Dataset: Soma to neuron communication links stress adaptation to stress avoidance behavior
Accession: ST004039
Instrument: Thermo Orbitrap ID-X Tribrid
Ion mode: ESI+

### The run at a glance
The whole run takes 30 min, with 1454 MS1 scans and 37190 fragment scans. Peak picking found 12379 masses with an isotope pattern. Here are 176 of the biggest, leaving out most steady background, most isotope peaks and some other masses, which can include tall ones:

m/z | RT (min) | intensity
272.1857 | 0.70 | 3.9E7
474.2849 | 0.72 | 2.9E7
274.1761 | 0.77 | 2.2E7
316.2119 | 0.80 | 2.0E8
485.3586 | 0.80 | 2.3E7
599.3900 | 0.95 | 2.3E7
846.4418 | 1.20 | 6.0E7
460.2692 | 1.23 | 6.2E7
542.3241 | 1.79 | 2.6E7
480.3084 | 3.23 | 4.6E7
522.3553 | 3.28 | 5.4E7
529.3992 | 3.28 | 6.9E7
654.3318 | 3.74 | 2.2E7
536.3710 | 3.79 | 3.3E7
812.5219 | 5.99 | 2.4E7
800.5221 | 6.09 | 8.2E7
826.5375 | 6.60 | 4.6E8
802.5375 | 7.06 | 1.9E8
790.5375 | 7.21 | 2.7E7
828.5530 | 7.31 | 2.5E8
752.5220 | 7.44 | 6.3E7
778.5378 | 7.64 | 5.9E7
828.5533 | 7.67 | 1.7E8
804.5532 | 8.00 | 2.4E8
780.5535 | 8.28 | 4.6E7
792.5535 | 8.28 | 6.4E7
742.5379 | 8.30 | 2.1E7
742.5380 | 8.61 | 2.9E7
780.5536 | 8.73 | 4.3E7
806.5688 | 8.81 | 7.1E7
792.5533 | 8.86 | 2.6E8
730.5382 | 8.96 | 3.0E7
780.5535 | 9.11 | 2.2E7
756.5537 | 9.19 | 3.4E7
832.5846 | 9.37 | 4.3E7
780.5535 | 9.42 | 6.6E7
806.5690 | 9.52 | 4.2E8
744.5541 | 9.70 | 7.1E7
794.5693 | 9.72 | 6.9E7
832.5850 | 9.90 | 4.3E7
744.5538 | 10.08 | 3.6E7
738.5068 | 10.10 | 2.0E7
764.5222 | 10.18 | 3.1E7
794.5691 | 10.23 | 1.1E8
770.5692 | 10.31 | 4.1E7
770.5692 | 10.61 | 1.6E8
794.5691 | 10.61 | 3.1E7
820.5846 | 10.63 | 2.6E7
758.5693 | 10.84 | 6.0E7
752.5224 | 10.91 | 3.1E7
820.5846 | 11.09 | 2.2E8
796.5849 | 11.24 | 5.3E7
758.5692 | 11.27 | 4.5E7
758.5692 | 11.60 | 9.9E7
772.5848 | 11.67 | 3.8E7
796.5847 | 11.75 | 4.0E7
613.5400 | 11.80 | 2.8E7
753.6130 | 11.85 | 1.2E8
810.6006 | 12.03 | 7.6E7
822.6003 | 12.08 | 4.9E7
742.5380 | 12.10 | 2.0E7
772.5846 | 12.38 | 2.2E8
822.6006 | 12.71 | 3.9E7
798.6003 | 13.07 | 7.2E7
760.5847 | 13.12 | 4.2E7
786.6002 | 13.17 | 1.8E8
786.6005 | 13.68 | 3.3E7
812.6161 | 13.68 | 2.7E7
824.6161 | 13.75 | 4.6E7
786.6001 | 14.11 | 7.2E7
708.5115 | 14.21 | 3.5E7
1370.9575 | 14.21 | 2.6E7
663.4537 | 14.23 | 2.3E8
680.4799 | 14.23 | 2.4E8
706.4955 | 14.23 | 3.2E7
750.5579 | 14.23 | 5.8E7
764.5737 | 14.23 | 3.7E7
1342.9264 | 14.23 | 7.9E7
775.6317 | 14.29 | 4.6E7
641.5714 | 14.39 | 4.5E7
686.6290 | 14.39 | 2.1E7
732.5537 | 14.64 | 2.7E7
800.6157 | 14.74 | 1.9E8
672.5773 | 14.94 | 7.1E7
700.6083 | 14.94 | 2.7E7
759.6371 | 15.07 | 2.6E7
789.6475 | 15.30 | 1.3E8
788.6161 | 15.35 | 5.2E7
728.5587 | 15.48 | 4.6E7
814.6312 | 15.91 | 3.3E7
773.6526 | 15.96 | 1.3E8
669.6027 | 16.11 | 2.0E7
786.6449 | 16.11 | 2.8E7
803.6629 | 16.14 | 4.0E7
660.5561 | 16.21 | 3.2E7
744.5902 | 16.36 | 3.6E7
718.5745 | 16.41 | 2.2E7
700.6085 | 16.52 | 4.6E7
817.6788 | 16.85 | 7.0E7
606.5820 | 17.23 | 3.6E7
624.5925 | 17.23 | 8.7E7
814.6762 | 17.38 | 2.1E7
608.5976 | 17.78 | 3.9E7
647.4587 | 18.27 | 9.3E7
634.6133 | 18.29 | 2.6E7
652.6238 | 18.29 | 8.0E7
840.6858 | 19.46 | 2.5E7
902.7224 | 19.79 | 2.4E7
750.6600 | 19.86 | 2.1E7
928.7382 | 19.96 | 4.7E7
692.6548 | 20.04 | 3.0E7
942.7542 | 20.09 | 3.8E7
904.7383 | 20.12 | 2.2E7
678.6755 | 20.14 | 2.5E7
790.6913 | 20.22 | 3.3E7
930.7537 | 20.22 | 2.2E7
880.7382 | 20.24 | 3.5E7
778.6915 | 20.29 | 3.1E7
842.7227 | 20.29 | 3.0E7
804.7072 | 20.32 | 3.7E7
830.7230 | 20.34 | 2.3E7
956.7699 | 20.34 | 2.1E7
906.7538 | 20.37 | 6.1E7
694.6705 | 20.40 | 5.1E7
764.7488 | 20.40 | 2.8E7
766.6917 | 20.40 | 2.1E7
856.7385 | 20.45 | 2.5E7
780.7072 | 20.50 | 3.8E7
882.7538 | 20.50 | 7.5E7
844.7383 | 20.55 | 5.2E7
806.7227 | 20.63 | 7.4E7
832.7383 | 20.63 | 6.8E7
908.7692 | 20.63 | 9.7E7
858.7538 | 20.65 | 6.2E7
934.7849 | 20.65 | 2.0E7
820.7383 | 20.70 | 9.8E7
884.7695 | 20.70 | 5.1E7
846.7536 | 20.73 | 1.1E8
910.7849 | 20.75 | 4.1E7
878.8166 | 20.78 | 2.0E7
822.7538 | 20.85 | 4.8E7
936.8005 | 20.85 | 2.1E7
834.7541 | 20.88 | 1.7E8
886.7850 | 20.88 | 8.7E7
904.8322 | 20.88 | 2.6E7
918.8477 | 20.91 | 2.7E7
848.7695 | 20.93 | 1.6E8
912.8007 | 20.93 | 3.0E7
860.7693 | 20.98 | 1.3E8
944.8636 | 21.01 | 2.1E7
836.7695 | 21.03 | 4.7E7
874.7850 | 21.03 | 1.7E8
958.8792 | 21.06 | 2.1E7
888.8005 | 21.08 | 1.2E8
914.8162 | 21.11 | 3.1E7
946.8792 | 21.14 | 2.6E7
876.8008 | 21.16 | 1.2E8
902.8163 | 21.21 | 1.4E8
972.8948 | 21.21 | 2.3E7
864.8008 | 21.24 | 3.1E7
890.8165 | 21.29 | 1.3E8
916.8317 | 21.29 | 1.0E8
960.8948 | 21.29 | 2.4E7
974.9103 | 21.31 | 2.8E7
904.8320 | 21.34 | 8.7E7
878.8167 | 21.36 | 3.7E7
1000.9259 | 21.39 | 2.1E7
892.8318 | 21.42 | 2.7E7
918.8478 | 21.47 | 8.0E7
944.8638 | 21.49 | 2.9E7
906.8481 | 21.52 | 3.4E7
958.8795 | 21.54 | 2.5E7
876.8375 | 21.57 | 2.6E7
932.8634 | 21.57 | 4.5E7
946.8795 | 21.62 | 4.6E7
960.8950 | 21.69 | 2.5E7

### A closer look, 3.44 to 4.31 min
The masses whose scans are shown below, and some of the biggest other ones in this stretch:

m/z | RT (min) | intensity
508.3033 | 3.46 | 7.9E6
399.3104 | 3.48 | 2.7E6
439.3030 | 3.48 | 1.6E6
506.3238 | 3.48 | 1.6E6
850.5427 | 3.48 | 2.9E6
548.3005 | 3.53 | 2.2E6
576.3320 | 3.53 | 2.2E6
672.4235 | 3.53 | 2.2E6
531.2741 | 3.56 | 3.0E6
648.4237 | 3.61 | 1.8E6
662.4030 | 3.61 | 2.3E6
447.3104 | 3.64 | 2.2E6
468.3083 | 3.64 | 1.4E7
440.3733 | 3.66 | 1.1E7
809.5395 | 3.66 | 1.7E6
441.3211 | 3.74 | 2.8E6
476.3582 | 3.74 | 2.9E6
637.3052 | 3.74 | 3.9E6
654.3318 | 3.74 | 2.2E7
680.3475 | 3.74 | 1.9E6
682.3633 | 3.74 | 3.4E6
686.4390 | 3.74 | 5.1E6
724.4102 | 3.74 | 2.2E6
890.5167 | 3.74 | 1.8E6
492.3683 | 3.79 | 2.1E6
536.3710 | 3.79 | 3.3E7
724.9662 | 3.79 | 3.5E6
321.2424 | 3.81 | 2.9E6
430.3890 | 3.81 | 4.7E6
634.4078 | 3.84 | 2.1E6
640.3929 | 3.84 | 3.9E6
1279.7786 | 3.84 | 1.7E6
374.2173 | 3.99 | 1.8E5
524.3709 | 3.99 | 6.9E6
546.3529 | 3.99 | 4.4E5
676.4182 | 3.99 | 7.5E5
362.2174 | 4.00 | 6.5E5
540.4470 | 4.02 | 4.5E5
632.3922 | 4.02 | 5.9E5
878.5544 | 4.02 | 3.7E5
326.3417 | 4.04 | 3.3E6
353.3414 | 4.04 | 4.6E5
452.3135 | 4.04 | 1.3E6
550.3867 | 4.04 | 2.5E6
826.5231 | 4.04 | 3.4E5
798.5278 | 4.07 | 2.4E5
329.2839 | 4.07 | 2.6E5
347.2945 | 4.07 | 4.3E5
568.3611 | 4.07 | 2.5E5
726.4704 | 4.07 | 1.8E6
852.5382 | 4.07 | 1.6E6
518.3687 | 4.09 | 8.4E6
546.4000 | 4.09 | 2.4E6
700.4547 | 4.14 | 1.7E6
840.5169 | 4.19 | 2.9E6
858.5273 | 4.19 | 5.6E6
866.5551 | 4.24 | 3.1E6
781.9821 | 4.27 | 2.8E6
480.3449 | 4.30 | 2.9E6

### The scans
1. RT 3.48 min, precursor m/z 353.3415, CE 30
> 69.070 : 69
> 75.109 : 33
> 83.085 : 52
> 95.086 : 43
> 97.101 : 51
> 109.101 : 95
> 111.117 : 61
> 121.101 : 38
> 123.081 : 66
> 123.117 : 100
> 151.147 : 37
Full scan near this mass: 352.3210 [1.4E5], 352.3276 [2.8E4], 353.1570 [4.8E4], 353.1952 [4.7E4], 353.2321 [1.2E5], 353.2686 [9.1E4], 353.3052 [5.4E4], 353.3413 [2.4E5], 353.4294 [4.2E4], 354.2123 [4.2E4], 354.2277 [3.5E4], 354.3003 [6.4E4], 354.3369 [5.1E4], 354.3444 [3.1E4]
Composition C23H45O2+; not identified further. Estimated probability 0.99.
Peaks:
151.147 C11H19+
123.117 C9H15+
123.081 C8H11O+
121.101 C9H13+
111.117 C8H15+
109.101 C8H13+
97.101 C7H13+
95.086 C7H11+
83.085 C6H11+
69.070 C5H9+

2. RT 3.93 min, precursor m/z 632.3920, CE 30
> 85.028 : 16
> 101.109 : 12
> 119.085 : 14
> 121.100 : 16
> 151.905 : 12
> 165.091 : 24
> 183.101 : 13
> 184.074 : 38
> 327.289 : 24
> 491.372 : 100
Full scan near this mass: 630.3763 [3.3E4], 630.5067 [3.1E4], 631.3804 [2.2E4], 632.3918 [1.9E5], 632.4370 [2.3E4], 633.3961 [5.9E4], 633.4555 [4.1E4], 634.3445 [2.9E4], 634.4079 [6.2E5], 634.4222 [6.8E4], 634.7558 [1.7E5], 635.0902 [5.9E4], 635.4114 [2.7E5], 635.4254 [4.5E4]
Ion formula probably C32H59NO9P+. Another ion of the same compound would help confirm this. Estimated probability 0.50.
Peaks:
491.372 C30H51O5+
327.289 C20H39O3+
184.074 C5H15NO4P+
183.101 C10H15O3+
165.091 C10H13O2+
121.100 C9H13+
119.085 C9H11+
85.028 C4H5O2+

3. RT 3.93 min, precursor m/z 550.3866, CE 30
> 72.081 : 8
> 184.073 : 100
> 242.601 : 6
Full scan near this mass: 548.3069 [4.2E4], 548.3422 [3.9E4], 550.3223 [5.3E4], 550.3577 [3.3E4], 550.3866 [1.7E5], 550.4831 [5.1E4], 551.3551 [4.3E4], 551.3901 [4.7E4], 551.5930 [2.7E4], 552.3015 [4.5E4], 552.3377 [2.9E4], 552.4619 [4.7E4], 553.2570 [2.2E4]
Lipid LPC 20:1 (C28H56NO7P, [M+H]+); chains and positions are not fixed. A better scan would help confirm this. Estimated probability 0.93.
Peaks:
184.073 C5H15NO4P+
72.081 C4H10N+

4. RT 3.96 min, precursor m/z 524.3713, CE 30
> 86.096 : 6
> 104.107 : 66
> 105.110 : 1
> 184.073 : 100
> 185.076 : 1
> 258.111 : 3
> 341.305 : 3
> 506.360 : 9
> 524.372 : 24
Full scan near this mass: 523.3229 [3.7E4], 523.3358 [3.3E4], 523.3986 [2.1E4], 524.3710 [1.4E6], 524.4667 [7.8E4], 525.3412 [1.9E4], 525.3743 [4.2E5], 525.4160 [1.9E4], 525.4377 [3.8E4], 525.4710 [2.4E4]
[M+H]+ of LPC 18:0, C26H54NO7P (rule-based lipid annotation).
Peaks:
524.372 C26H55NO7P+ (precursor)
506.360 C26H53NO6P+ (H2O lost)
184.073 C5H15NO4P+
104.107 C5H14NO+
86.096 C5H12N+

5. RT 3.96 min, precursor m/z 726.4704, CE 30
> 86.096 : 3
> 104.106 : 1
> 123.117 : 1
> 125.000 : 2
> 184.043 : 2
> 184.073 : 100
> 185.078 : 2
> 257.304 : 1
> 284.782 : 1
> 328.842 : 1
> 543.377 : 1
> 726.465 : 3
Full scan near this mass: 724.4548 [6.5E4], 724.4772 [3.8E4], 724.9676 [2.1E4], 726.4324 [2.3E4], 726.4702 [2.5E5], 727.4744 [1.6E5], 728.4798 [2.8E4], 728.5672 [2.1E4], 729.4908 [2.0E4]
Ranked ion formulas (unconfirmed): C39H69NO9P+ 0.74. Top candidate: [M+H]+ of C39H68NO9P.

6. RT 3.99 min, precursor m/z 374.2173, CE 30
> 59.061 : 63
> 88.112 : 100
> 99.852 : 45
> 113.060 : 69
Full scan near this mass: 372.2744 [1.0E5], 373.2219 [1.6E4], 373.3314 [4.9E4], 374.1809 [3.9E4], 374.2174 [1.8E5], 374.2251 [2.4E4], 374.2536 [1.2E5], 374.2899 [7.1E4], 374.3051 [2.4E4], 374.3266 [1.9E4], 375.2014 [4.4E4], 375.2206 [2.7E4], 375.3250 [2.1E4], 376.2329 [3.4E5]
Ion formula probably C18H32NO7+. Another ion of the same compound would help confirm this. Estimated probability 0.69. The spectrum may be mixed.
Peaks:
113.060 C6H9O2+
88.112 C5H14N+

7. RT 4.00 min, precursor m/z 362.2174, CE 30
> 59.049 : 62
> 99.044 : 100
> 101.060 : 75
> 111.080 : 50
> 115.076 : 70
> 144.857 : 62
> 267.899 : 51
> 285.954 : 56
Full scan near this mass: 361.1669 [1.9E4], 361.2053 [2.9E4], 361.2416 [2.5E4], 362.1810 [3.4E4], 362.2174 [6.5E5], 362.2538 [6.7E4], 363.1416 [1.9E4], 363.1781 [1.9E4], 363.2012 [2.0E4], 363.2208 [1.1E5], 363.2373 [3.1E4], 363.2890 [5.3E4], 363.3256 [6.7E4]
C17H32NO7+; most likely C17H28O7 as [M+NH4]+. No structure assigned. A better scan would help confirm this. Estimated probability 0.81.
Peaks:
111.080 C7H11O+
101.060 C5H9O2+
99.044 C5H7O2+
59.049 C3H7O+

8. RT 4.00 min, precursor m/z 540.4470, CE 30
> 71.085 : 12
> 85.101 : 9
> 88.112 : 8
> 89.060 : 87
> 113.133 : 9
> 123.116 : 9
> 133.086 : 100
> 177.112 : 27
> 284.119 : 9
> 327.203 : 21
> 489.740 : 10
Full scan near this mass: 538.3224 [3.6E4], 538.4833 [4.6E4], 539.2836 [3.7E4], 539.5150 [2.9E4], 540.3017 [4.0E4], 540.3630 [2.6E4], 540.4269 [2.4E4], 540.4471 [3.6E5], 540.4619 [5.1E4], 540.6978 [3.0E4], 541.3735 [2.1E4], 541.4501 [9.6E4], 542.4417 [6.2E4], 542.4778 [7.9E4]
Tentatively CCCCCCCCCCCCCCOCCOCCOCCOCCOCCOCCOCCO or a related isomer (C28H58O8, [M+NH4]+). Estimated probability 0.58.
Peaks:
123.116 C9H15+
113.133 C8H17+
85.101 C6H13+
71.085 C5H11+

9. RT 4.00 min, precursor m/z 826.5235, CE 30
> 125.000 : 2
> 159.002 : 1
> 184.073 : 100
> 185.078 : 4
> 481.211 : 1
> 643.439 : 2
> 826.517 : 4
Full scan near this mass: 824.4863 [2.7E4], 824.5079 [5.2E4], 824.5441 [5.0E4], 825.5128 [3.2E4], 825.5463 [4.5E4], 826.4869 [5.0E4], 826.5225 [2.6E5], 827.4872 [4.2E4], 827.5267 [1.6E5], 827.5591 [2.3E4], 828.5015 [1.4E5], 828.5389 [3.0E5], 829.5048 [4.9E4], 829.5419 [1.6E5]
Ion formula probably C44H77NO11P+. Estimated probability 0.57.
Peaks:
826.517 C44H77NO11P+ (precursor)
184.073 C5H15NO4P+

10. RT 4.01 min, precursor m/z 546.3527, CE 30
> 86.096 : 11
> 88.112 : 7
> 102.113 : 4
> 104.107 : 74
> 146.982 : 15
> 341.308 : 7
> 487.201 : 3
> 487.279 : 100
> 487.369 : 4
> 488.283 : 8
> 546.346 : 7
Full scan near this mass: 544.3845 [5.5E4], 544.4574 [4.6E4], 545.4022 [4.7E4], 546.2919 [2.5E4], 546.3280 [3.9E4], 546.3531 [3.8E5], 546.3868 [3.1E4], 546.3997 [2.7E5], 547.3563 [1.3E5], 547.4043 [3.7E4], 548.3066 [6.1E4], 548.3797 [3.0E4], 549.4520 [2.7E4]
Elutes with scan 4, and together they fit one molecule, C26H54NO7P, as [M+H]+ there and [M+Na]+ here. LPC 18:0, C26H54NO7P, [M+Na]+ (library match).
Peaks:
546.346 C26H54NNaO7P+ (precursor)
487.279 C23H45NaO7P+ (C3H9N lost)
146.982 C2H5NaO4P+
104.107 C5H14NO+
86.096 C5H12N+

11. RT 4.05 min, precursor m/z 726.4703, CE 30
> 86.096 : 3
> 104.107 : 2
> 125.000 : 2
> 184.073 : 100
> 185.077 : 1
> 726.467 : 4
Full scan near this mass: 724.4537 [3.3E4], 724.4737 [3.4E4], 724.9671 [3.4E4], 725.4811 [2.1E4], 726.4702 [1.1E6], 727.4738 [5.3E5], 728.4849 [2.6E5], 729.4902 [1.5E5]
Ion formula probably C39H69NO9P+. Another ion of the same compound would help confirm this. Estimated probability 0.82.
Peaks:
726.467 C39H69NO9P+ (precursor)
184.073 C5H15NO4P+

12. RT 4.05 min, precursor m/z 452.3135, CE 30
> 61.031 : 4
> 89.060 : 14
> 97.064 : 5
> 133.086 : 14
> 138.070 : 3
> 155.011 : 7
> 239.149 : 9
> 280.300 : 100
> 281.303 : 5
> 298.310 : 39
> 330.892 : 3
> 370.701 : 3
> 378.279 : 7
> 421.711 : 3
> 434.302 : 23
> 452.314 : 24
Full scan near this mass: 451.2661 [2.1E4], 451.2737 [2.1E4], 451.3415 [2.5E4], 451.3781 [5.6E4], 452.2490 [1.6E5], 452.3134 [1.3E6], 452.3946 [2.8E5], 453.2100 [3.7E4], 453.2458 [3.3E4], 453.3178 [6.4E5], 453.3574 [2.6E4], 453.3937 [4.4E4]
A weak lead: LPE O-17:1, C22H46NO6P, [M+H]+. Estimated probability 0.62.
Peaks:
452.314 C22H47NO6P+ (precursor)
434.302 C22H45NO5P+ (H2O lost)
298.310 C19H40NO+
280.300 C19H38N+
155.011 C3H8O5P+
97.064 C6H9O+

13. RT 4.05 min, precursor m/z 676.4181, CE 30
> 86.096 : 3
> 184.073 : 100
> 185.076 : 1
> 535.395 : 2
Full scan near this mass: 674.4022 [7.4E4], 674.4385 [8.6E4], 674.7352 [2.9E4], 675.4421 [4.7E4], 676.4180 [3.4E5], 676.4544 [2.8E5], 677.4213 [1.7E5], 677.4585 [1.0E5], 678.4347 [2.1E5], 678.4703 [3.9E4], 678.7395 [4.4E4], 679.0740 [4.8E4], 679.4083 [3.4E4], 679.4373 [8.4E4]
Probably PC 26:3;O2, C34H62NO10P, as [M+H]+. Estimated probability 0.87.
Peaks:
184.073 C5H15NO4P+

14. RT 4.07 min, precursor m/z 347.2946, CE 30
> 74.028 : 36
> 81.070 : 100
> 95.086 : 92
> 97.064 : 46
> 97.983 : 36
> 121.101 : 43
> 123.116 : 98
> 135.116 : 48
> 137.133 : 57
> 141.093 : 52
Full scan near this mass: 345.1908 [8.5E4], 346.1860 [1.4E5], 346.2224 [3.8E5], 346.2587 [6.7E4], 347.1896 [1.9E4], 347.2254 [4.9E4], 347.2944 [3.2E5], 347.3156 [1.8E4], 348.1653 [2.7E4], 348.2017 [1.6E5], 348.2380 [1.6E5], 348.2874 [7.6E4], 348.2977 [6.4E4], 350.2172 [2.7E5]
Composition C23H39O2+; not identified further. Estimated probability 0.95.
Peaks:
137.133 C10H17+
135.116 C10H15+
123.116 C9H15+
121.101 C9H13+
97.064 C6H9O+
95.086 C7H11+
81.070 C6H9+
Chance of each structure for C23H38O2 [M+H]+:
CC(CC(=O)O)C1CCC2C3CCC4CCCCC4(C)C3CCC12C, p=0.05
COC(=O)C(CC=C(C)CCC=C(C)C)CC=C(C)CCC=C(C)C, p=0.05
CCC1(C(=O)OC)CCC2C3CCC4CCCCC4(C)C3CCC21C, p=0.03
other, p=0.87

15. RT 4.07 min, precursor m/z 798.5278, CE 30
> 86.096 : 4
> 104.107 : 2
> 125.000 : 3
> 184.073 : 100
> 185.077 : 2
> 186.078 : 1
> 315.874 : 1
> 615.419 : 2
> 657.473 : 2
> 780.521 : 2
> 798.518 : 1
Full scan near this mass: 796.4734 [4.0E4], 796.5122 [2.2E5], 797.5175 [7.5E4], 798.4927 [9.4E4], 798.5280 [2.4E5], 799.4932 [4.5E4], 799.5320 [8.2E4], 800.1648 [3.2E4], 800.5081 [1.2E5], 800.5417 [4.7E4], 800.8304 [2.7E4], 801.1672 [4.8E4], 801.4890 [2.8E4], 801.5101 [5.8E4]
Ion formula probably C43H77NO10P+. Estimated probability 0.89.
Peaks:
798.518 C43H77NO10P+ (precursor)
184.073 C5H15NO4P+

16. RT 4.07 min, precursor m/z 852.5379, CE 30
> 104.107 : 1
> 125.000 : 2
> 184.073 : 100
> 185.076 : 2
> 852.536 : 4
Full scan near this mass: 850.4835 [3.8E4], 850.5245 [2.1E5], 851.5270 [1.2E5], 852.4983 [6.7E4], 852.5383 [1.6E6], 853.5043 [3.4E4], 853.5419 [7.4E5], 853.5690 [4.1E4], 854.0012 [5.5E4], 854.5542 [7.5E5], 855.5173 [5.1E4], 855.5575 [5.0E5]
Ion formula probably C46H79NO11P+. Estimated probability 0.81.
Peaks:
852.536 C46H79NO11P+ (precursor)
184.073 C5H15NO4P+

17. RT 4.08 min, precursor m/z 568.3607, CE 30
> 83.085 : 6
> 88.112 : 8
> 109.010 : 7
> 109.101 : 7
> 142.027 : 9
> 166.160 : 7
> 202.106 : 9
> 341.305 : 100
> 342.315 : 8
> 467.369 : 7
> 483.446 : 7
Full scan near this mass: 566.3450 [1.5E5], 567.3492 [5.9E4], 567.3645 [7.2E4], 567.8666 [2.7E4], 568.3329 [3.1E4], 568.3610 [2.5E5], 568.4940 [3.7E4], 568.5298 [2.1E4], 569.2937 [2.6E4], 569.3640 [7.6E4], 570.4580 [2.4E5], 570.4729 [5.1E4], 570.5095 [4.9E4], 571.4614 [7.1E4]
Fragments with one fitting formula: 109.101 C8H13+, 88.112 C5H14N+, 83.085 C6H11+.

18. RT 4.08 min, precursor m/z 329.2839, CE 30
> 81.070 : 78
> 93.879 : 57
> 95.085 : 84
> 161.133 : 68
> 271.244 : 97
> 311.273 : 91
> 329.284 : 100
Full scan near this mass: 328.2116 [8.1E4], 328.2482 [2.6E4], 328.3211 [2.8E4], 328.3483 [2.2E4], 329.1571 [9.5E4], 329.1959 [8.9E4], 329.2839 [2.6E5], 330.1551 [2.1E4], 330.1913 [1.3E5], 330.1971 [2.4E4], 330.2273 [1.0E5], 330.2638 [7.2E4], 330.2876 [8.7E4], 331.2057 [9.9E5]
Composition C23H37O+; not identified further. Another ion of the same compound would help confirm this. Estimated probability 0.92.
Peaks:
329.284 C23H37O+ (precursor)
311.273 C23H35+ (H2O lost)
161.133 C12H17+
95.085 C7H11+
81.070 C6H9+

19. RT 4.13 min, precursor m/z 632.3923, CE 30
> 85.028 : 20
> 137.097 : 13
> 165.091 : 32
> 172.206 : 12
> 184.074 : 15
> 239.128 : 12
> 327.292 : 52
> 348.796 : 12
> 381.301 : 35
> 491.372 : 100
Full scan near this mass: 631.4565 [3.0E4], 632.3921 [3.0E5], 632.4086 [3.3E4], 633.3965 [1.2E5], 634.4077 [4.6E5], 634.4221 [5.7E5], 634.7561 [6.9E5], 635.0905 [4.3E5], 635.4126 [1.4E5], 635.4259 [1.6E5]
Losses from the precursor: C2H8NO4P to 491.372. Fragments with one fitting formula: 172.206 C11H26N+, 85.028 C4H5O2+.

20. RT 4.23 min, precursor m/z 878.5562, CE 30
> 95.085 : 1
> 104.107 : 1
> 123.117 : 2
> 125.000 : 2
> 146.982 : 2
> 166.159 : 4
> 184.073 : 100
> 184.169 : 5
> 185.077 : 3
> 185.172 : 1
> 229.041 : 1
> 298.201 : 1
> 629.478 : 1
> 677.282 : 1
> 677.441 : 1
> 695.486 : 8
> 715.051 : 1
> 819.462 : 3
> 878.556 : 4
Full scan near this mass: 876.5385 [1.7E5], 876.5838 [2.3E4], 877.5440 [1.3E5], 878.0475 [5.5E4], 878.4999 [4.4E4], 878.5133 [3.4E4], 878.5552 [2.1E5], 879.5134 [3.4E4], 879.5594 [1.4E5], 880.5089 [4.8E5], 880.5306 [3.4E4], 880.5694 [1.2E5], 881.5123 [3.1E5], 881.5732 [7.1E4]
Ion formula probably C48H81NO11P+. Estimated probability 0.58.
Peaks:
878.556 C48H81NO11P+ (precursor)
184.169 C11H22NO+
184.073 C5H15NO4P+
166.159 C11H20N+

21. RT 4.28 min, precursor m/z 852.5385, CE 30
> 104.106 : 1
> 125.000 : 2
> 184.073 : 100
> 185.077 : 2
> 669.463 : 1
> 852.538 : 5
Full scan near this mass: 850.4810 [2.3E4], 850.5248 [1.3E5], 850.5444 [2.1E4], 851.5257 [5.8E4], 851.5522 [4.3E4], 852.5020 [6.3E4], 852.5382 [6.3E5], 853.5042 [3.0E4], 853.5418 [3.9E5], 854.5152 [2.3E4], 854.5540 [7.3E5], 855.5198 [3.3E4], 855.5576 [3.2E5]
Ion formula probably C46H79NO11P+. Estimated probability 0.81.
Peaks:
852.538 C46H79NO11P+ (precursor)
184.073 C5H15NO4P+

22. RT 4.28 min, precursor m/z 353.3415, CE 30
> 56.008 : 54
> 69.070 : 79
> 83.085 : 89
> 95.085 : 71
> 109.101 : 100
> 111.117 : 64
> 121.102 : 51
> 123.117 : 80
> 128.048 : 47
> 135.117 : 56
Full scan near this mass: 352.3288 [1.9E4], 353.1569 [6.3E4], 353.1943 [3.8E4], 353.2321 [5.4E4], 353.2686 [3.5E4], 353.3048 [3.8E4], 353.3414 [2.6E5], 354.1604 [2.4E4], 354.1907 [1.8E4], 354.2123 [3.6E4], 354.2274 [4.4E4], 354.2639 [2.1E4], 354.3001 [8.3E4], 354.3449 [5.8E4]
A weak lead: FA 23:1, C23H44O2, [M+H]+. Estimated probability 0.53.
Peaks:
135.117 C10H15+
123.117 C9H15+
121.102 C9H13+
111.117 C8H15+
109.101 C8H13+
95.085 C7H11+
83.085 C6H11+
69.070 C5H9+

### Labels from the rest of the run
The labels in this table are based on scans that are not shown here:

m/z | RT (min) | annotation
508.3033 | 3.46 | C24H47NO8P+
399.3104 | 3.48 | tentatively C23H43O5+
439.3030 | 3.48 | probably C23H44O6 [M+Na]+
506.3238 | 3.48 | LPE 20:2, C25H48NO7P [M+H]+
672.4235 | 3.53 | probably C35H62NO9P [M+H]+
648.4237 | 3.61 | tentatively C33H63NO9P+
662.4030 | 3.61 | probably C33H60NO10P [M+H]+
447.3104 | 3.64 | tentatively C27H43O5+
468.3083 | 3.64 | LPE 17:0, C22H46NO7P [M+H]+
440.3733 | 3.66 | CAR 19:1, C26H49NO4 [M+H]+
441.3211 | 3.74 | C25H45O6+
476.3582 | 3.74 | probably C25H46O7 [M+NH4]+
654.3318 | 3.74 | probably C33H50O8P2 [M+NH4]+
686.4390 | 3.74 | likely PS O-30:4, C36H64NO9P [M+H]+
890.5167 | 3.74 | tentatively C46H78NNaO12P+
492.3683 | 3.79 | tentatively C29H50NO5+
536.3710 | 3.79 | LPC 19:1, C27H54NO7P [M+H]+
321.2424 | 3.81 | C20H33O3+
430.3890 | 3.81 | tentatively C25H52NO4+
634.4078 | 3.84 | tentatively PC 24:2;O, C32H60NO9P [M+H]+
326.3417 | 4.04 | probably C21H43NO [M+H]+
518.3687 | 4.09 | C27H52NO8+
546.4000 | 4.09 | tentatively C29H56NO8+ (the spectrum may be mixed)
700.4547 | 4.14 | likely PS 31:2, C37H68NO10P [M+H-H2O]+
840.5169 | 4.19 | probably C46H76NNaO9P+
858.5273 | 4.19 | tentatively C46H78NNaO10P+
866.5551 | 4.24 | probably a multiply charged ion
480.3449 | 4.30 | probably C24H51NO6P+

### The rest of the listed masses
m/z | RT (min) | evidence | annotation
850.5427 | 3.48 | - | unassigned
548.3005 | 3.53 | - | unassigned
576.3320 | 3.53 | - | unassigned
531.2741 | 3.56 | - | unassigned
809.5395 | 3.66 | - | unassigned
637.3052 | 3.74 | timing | probably [M+H]+ of the molecule that gives 654.3318 (C33H50O8P2)
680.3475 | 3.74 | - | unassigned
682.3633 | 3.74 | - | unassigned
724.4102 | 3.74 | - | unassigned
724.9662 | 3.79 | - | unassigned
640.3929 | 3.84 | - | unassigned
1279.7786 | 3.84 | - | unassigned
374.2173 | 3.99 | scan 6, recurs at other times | tentatively C18H32NO7+ (the spectrum may be mixed) (perhaps background, or a peak's tail)
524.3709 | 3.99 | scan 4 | LPC 18:0, C26H54NO7P [M+H]+
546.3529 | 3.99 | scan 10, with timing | probably [M+Na]+ of the molecule that gives 524.3709 (LPC 18:0)
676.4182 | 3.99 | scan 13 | likely PC 26:3;O2, C34H62NO10P [M+H]+
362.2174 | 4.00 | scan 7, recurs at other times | probably C17H28O7 [M+NH4]+ (perhaps background, or a peak's tail)
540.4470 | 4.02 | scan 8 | tentatively CCCCCCCCCCCCCCOCCOCCOCCOCCOCCOCCOCCO or an isomer, C28H58O8 [M+NH4]+, usually a lab contaminant
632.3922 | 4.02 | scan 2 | tentatively C32H59NO9P+
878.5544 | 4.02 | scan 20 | tentatively C48H81NO11P+
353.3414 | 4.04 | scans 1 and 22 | tentatively FA 23:1, C23H44O2 [M+H]+
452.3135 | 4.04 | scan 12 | tentatively LPE O-17:1, C22H46NO6P [M+H]+
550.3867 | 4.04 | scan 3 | likely LPC 20:1, C28H56NO7P [M+H]+
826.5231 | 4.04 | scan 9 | tentatively C44H77NO11P+
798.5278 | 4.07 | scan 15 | tentatively C43H77NO10P+
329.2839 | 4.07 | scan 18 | probably C23H37O+
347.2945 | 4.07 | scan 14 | C23H39O2+
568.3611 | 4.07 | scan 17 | unassigned
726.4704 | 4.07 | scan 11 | tentatively C39H69NO9P+
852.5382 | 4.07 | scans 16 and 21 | tentatively C46H79NO11P+
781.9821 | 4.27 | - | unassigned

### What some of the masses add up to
- At 3.74 min, 2 masses probably come from one molecule, C33H50O8P2: 654.3318 [M+NH4]+ and 637.3052 [M+H]+.
- At 3.99 min, 2 masses probably come from one molecule, LPC 18:0 (C26H54NO7P): 524.3709 [M+H]+ and 546.3529 [M+Na]+.